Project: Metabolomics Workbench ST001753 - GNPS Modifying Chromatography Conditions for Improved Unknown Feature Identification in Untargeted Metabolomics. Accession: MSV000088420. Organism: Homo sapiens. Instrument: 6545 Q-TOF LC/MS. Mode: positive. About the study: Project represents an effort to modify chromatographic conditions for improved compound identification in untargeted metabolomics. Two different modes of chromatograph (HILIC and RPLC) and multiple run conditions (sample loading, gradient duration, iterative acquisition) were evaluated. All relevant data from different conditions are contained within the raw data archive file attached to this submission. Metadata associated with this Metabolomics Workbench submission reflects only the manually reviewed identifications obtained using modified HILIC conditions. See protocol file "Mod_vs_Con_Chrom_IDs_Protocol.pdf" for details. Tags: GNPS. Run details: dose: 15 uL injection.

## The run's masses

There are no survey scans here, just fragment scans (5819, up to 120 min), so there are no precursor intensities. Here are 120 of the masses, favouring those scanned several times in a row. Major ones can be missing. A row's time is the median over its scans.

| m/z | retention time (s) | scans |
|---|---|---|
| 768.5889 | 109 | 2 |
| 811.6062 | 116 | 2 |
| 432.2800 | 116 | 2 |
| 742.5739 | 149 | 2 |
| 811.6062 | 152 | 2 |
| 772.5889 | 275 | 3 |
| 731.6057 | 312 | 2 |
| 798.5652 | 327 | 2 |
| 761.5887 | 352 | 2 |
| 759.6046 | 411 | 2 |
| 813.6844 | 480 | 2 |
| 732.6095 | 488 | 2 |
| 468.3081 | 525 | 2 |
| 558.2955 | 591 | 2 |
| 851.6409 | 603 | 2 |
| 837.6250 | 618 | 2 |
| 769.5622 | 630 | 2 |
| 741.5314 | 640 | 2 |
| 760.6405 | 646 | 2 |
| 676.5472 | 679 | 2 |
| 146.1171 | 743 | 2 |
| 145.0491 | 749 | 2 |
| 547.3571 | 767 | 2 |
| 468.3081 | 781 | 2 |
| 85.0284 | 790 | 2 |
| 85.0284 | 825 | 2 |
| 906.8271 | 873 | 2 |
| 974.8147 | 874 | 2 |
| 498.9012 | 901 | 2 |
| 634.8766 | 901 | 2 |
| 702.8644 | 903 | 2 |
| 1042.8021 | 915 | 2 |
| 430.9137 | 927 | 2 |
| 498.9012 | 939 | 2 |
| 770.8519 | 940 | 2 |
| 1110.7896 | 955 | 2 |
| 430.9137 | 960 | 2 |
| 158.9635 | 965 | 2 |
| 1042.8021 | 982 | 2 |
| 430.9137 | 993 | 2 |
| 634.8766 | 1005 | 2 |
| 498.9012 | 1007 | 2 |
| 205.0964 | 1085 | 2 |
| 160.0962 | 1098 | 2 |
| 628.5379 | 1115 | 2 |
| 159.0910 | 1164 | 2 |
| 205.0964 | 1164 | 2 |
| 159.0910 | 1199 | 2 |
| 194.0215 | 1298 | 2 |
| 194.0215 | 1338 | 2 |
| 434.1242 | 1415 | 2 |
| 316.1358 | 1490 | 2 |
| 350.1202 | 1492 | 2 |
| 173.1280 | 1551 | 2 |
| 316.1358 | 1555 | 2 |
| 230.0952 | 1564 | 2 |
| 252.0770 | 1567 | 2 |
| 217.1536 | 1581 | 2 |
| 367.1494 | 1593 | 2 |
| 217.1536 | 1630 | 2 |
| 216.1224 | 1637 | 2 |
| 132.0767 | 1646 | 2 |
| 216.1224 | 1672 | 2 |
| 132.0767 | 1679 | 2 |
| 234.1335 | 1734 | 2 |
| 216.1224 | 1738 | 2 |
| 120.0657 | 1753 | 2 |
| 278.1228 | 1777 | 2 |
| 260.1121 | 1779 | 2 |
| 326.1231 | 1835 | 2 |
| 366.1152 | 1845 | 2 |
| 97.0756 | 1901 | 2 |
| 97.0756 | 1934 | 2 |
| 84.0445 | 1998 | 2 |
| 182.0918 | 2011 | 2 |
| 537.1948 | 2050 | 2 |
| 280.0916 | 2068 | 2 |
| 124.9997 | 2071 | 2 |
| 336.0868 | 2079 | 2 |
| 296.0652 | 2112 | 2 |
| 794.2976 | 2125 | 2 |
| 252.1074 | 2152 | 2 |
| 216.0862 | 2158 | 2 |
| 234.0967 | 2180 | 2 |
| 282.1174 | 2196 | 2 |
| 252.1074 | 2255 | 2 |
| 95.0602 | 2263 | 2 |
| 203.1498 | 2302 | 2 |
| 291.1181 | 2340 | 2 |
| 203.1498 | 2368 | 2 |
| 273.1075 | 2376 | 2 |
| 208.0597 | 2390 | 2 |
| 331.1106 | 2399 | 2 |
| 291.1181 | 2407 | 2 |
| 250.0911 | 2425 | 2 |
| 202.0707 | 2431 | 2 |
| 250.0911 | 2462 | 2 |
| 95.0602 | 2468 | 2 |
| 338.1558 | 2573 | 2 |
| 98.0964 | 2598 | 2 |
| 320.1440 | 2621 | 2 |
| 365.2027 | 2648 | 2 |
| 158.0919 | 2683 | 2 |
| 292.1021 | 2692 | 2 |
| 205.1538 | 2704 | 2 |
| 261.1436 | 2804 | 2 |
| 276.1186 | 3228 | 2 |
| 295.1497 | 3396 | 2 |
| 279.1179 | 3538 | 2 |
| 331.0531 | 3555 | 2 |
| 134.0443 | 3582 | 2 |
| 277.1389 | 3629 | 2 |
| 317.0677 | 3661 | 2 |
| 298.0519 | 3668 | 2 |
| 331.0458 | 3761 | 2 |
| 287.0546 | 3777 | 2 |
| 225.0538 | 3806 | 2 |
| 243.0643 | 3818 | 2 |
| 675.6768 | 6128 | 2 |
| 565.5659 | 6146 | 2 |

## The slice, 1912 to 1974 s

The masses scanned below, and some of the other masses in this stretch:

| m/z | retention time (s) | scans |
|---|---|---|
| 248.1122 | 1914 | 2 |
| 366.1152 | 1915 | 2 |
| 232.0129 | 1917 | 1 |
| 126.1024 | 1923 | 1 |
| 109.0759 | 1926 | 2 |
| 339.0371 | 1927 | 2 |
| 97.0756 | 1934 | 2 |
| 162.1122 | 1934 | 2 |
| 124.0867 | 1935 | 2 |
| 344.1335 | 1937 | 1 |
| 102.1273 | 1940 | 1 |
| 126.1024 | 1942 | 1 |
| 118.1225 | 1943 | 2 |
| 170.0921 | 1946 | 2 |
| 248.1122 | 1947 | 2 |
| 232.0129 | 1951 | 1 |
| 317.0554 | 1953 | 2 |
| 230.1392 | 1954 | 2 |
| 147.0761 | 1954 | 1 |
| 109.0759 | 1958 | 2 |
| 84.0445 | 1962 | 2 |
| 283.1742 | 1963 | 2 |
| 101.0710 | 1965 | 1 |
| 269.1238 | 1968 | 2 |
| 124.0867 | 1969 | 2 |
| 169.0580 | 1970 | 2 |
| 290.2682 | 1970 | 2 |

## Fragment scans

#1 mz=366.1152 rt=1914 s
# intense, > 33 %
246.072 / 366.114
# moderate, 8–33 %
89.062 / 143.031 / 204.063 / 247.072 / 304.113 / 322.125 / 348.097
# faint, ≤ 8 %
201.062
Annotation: The ion is C15H21NNaO8+.

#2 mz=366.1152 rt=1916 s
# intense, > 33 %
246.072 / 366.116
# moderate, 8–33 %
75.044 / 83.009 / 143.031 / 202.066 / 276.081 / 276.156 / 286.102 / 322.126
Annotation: Assigned product ions: 246.072 C11H13NNaO4+, 143.031 C4H8NaO4+, 83.009 C2H4NaO2+. C15H21NNaO8+; most likely C15H21NO8 as [M+Na]+. No structure assigned. Class: Carboxylic acids and derivatives.
Structure candidates for C15H21NO8 [M+Na]+, most likely first:
  O=CC(NC(Cc1ccc(O)cc1)C(=O)O)C(O)C(O)C(O)CO (in silico): 0.18
  N-Fructosyl tyrosine, O=C(O)C(Cc1ccc(O)cc1)NCC1(O)OC(CO)C(O)C1O: 0.03
  O=C(O)C(Cc1ccc(O)cc1)N=CC(O)C(O)C(O)C(O)CO (in silico): 0.03
  not listed: 0.76

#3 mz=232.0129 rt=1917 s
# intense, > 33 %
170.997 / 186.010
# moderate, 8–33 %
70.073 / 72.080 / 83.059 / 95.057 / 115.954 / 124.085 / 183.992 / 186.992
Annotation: Neutral losses: CH3NO to 186.992. No confident formula. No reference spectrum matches.

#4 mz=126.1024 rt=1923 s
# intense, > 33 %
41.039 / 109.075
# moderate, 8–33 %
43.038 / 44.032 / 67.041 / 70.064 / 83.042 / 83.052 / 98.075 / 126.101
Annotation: Fragments: 109.075 C6H9N2+, 41.039 C3H5+. C6H12N3+; most likely C6H11N3 as [M+H]+. No structure assigned.
Structure candidates for C6H11N3 [M+H]+, most likely first:
  1-Methylhistamine, Cn1cnc(CCN)c1: 0.39
  4-Methylhistamine, Cc1[nH]cnc1CCN: 0.07
  (2-methyl-1H-pyridazin-4-yl)methanamine, CN1C=C(CN)C=CN1: 0.03
  not listed: 0.51

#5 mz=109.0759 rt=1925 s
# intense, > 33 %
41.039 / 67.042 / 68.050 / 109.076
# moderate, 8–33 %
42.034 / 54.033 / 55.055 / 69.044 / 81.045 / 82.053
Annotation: Assigned ions: 81.045 C4H5N2+, 68.050 C4H6N+, 55.055 C4H7+, 54.033 C3H4N+, 42.034 C2H4N+, 41.039 C3H5+. The ion is C6H9N2+.

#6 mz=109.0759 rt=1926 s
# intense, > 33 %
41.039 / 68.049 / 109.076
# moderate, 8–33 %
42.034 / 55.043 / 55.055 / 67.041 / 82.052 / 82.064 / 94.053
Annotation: Assigned ions: 68.049 C4H6N+, 42.034 C2H4N+, 41.039 C3H5+. The ion is C6H9N2+.

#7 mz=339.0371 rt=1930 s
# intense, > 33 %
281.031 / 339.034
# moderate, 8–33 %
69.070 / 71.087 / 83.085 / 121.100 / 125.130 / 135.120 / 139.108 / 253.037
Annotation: Neutral losses: C3H2O3 to 253.037. By mass alone: 83.085 C6H11+, 69.070 C5H9+. No confident formula. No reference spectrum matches.

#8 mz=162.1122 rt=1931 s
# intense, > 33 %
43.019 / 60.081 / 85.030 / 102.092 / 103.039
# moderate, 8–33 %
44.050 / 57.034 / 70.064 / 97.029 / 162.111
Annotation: Assigned ions: 103.039 C4H7O3+, 102.092 C5H12NO+, 60.081 C3H10N+, 43.019 C2H3O+. The ion is C7H16NO3+. Class: Organonitrogen compounds.

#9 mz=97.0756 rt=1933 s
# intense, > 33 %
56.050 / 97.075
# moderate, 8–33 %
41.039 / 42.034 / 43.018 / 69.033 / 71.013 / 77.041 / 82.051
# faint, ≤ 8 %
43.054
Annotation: Peaks explained: 56.050 C3H6N+, 43.054 C3H7+, 42.034 C2H4N+, 41.039 C3H5+. The ion is C5H9N2+.

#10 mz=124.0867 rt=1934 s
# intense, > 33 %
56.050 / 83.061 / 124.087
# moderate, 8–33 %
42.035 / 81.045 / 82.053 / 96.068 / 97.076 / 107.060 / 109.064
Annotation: Peaks explained: 97.076 C5H9N2+, 83.061 C4H7N2+, 56.050 C3H6N+, 42.035 C2H4N+. The ion is C6H10N3+.

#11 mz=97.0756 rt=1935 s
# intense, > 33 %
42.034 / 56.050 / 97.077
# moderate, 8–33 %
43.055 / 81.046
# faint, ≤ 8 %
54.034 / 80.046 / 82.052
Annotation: Assigned product ions: 56.050 C3H6N+, 43.055 C3H7+, 42.034 C2H4N+. Ion formula probably C5H9N2+.

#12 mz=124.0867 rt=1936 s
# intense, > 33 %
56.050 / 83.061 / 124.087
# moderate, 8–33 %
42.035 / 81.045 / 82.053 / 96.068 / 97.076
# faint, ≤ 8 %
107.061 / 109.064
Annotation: Assigned product ions: 83.061 C4H7N2+, 56.050 C3H6N+. The ion is C6H10N3+.

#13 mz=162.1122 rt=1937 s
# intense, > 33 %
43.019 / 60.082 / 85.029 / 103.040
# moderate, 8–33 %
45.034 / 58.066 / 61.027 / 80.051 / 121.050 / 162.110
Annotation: The ion is C7H16NO3+.

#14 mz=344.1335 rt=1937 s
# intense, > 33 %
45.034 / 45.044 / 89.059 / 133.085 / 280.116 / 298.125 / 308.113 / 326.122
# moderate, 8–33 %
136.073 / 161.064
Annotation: Assigned product ions: 308.113 C15H18NO6+, 133.085 C6H13O3+, 89.059 C4H9O2+, 45.034 C2H5O+. The ion is C15H22NO8+.

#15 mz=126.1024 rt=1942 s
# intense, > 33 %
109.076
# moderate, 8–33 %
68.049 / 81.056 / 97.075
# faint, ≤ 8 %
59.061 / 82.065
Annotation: Peaks explained: 109.076 C6H9N2+, 97.075 C5H9N2+, 68.049 C4H6N+. C6H12N3+; most likely C6H11N3 as [M+H]+. No structure assigned.

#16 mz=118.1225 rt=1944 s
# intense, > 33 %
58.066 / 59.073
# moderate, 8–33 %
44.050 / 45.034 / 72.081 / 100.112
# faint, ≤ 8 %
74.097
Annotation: Neutral losses: H2O to 100.112, C2H6O to 72.081. Peaks explained: 72.081 C4H10N+, 58.066 C3H8N+, 44.050 C2H6N+. [M+H]+ of C6H15NO, probably N,N-Diethylethanolamine, CCN(CC)CCO. Class: Organonitrogen compounds.
Structure candidates for C6H15NO [M+H]+, most likely first:
  N,N-Diethylethanolamine, CCN(CC)CCO: 0.80
  not listed: 0.20

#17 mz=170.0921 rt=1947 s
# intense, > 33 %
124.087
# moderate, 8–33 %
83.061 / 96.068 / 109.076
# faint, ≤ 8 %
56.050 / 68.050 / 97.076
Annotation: Neutral losses: CH2O2 to 124.087. Peaks explained: 124.087 C6H10N3+, 109.076 C6H9N2+, 97.076 C5H9N2+, 83.061 C4H7N2+. [M+H]+ of C7H11N3O2, probably 1-Methyl-L-histidine, Cn1cnc(CC(N)C(=O)O)c1.
Structure candidates for C7H11N3O2 [M+H]+, most likely first:
  1-Methyl-L-histidine, Cn1cnc(CC(N)C(=O)O)c1: 0.88
  not listed: 0.12

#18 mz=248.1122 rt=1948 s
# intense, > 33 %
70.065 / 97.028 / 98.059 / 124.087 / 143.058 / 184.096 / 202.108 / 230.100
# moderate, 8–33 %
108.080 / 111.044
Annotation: Assigned product ions: 230.100 C10H16NO5+, 202.108 C9H16NO4+, 184.096 C9H14NO3+, 108.080 C7H10N+, 97.028 C5H5O2+, 70.065 C4H8N+. The ion is C10H18NO6+.
Structure candidates for C10H19NO7 [M+H-H2O]+, most likely first:
  CCC(NCC(=O)C(O)C(O)C(O)CO)C(=O)O: 0.15
  CCC(NCC1(O)OC(CO)C(O)C1O)C(=O)O (in silico): 0.05
  CCC(NCC1(O)OCC(O)C(O)C1O)C(=O)O (in silico): 0.05
  not listed: 0.75

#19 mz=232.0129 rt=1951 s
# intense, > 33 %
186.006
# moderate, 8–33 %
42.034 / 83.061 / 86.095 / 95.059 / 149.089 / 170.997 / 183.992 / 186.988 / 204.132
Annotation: By mass alone: 83.061 C4H7N2+, 42.034 C2H4N+. No confident formula. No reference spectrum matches.

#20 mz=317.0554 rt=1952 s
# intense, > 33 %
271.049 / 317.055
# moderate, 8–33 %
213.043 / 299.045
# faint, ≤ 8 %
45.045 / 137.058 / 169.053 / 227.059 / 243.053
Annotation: Neutral losses: CH2O2 to 271.049. Tentative formulas, best first: C10H13N4O6S+ 0.20; C12H15Cl2N4O2+ 0.17. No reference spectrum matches.

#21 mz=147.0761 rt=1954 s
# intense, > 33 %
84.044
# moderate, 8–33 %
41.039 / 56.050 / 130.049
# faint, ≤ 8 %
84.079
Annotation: The precursor loses H3N (ammonia) to 130.049. Neutral formula C5H10N2O3 ([M+H]+); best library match Glutamine, SMILES NC(CCC(N)=O)C(=O)O.

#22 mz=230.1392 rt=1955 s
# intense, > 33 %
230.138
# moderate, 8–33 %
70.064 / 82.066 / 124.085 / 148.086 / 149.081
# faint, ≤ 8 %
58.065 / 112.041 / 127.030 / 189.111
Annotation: C12H16N5+; most likely C12H15N5 as [M+H]+. No structure assigned. This scan alone may not settle the call.
Structure candidates for C12H15N5 [M+H]+, most likely first:
  Cc1cc(C)nc(Nc2nc(C)cc(C)n2)n1: 0.44
  Cc1cc(Nc2cc(C)nc(C)n2)nc(C)n1: 0.05
  Cc1cc(Nc2nc(C)cc(C)n2)nc(C)n1 (in silico): 0.04
  not listed: 0.47

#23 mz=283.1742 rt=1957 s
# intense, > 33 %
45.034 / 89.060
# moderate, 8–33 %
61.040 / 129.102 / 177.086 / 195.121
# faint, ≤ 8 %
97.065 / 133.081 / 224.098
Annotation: Peaks explained: 195.121 C8H19O5+, 97.065 C6H9O+, 89.060 C4H9O2+, 45.034 C2H5O+. [M+H]+ of C12H26O7; best candidate, uncertain: Hexaethylene glycol, OCCOCCOCCOCCOCCOCCO.
Structure candidates for C12H26O7 [M+H]+, most likely first:
  Hexaethylene glycol, OCCOCCOCCOCCOCCOCCO: 0.68
  not listed: 0.32

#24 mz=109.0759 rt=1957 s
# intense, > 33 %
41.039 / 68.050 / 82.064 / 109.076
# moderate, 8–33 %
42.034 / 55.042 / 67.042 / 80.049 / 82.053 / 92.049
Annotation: Fragments: 68.050 C4H6N+, 41.039 C3H5+. The ion is C6H9N2+.

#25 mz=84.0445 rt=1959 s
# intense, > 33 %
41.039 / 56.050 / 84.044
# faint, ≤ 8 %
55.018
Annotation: Assigned product ions: 56.050 C3H6N+, 55.018 C3H3O+, 41.039 C3H5+. The ion is C4H6NO+.

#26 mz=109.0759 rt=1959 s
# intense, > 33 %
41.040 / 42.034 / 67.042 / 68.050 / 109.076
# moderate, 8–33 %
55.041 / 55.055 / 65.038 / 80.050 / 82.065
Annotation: Assigned ions: 68.050 C4H6N+, 42.034 C2H4N+, 41.040 C3H5+. The ion is C6H9N2+.

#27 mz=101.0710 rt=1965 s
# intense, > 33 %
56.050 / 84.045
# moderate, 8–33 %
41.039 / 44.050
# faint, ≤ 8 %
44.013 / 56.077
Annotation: Fragment formulas: 84.045 C4H6NO+, 56.050 C3H6N+, 44.050 C2H6N+, 41.039 C3H5+. The ion is C4H9N2O+.

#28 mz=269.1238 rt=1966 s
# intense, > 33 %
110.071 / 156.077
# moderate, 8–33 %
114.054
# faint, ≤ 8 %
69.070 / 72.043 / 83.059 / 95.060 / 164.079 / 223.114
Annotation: Marker ions: 110.071 histidine immonium. [M+H]+, C11H16N4O4, C(c1cnc[nH]1)C(NC(=O)CCNC(C)=O)C(=O)O, N-Acetyl-L-carnosine [level 2]

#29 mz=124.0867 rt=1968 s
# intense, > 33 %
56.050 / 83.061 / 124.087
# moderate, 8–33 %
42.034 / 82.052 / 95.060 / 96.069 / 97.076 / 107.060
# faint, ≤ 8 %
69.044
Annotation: Peaks explained: 97.076 C5H9N2+, 83.061 C4H7N2+, 56.050 C3H6N+, 42.034 C2H4N+. The ion is C6H10N3+.

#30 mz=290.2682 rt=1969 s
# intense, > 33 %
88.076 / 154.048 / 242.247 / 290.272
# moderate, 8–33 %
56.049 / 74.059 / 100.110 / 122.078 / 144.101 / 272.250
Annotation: By mass alone: 88.076 C4H10NO+, 56.049 C3H6N+. No confident formula. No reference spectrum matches.

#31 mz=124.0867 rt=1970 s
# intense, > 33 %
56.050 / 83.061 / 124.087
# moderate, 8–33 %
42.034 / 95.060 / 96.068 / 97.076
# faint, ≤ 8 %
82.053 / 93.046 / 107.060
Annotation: Fragment formulas: 97.076 C5H9N2+, 95.060 C5H7N2+, 93.046 C5H5N2+, 83.061 C4H7N2+, 56.050 C3H6N+, 42.034 C2H4N+. The ion is C6H10N3+.

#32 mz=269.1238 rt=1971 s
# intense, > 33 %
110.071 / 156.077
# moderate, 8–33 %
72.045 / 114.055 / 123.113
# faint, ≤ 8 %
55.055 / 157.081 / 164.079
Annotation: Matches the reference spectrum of N-Acetyl-L-carnosine. Formula C11H16N4O4, ion [M+H]+, structure CC(=O)NCCC(=O)NC(Cc1cnc[nH]1)C(=O)O.

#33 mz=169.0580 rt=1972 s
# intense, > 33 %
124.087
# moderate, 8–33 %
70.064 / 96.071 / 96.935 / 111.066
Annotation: The ion is C5H10N2NaO3+. Another ion of the same compound would help confirm this. Much of the strong signal is not assigned to this ion.

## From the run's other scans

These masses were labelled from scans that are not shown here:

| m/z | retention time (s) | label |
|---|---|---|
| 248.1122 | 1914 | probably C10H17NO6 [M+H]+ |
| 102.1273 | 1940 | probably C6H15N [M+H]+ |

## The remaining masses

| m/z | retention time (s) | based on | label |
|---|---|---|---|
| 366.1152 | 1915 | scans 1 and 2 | probably C15H21NO8 [M+Na]+ |
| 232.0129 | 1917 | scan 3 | unassigned |
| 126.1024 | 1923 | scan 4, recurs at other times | probably C6H11N3 [M+H]+ (perhaps background, or a peak's tail) |
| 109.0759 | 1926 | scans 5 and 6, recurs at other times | C6H9N2+ (perhaps background, or a peak's tail) |
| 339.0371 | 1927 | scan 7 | unassigned |
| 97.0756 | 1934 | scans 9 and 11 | C5H9N2+ |
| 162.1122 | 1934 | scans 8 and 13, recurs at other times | C7H16NO3+ (perhaps background, or a peak's tail) |
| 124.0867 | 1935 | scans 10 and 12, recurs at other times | C6H10N3+ (perhaps background, or a peak's tail) |
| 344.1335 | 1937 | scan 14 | C15H22NO8+ |
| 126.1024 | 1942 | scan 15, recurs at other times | probably C6H11N3 [M+H]+ (perhaps background, or a peak's tail) |
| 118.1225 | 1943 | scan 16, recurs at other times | likely N,N-Diethylethanolamine, C6H15NO [M+H]+, usually a lab contaminant (perhaps background, or a peak's tail) |
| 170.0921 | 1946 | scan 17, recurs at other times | likely 1-Methyl-L-histidine, C7H11N3O2 [M+H]+ (perhaps background, or a peak's tail) |
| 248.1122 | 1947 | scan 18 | C10H18NO6+ |
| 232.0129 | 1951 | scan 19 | unassigned |
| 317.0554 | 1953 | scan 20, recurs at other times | unassigned (perhaps background, or a peak's tail) |
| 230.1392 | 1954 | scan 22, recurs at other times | probably C12H15N5 [M+H]+ (perhaps background, or a peak's tail) |
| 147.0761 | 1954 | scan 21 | putatively Glutamine, C5H10N2O3 [M+H]+ |
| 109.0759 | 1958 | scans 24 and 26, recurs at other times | C6H9N2+ (perhaps background, or a peak's tail) |
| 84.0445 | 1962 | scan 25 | C4H6NO+ |
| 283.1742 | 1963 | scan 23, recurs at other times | tentatively Hexaethylene glycol, C12H26O7 [M+H]+, usually a lab contaminant (perhaps background, or a peak's tail) |
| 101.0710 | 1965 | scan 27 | C4H9N2O+ |
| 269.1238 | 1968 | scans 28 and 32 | putatively N-Acetyl-L-carnosine, C11H16N4O4 [M+H]+ |
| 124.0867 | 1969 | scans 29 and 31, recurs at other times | C6H10N3+ (perhaps background, or a peak's tail) |
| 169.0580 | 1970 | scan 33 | probably C5H10N2NaO3+ (the spectrum may be mixed) |
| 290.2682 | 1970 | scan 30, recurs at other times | unassigned (perhaps background, or a peak's tail) |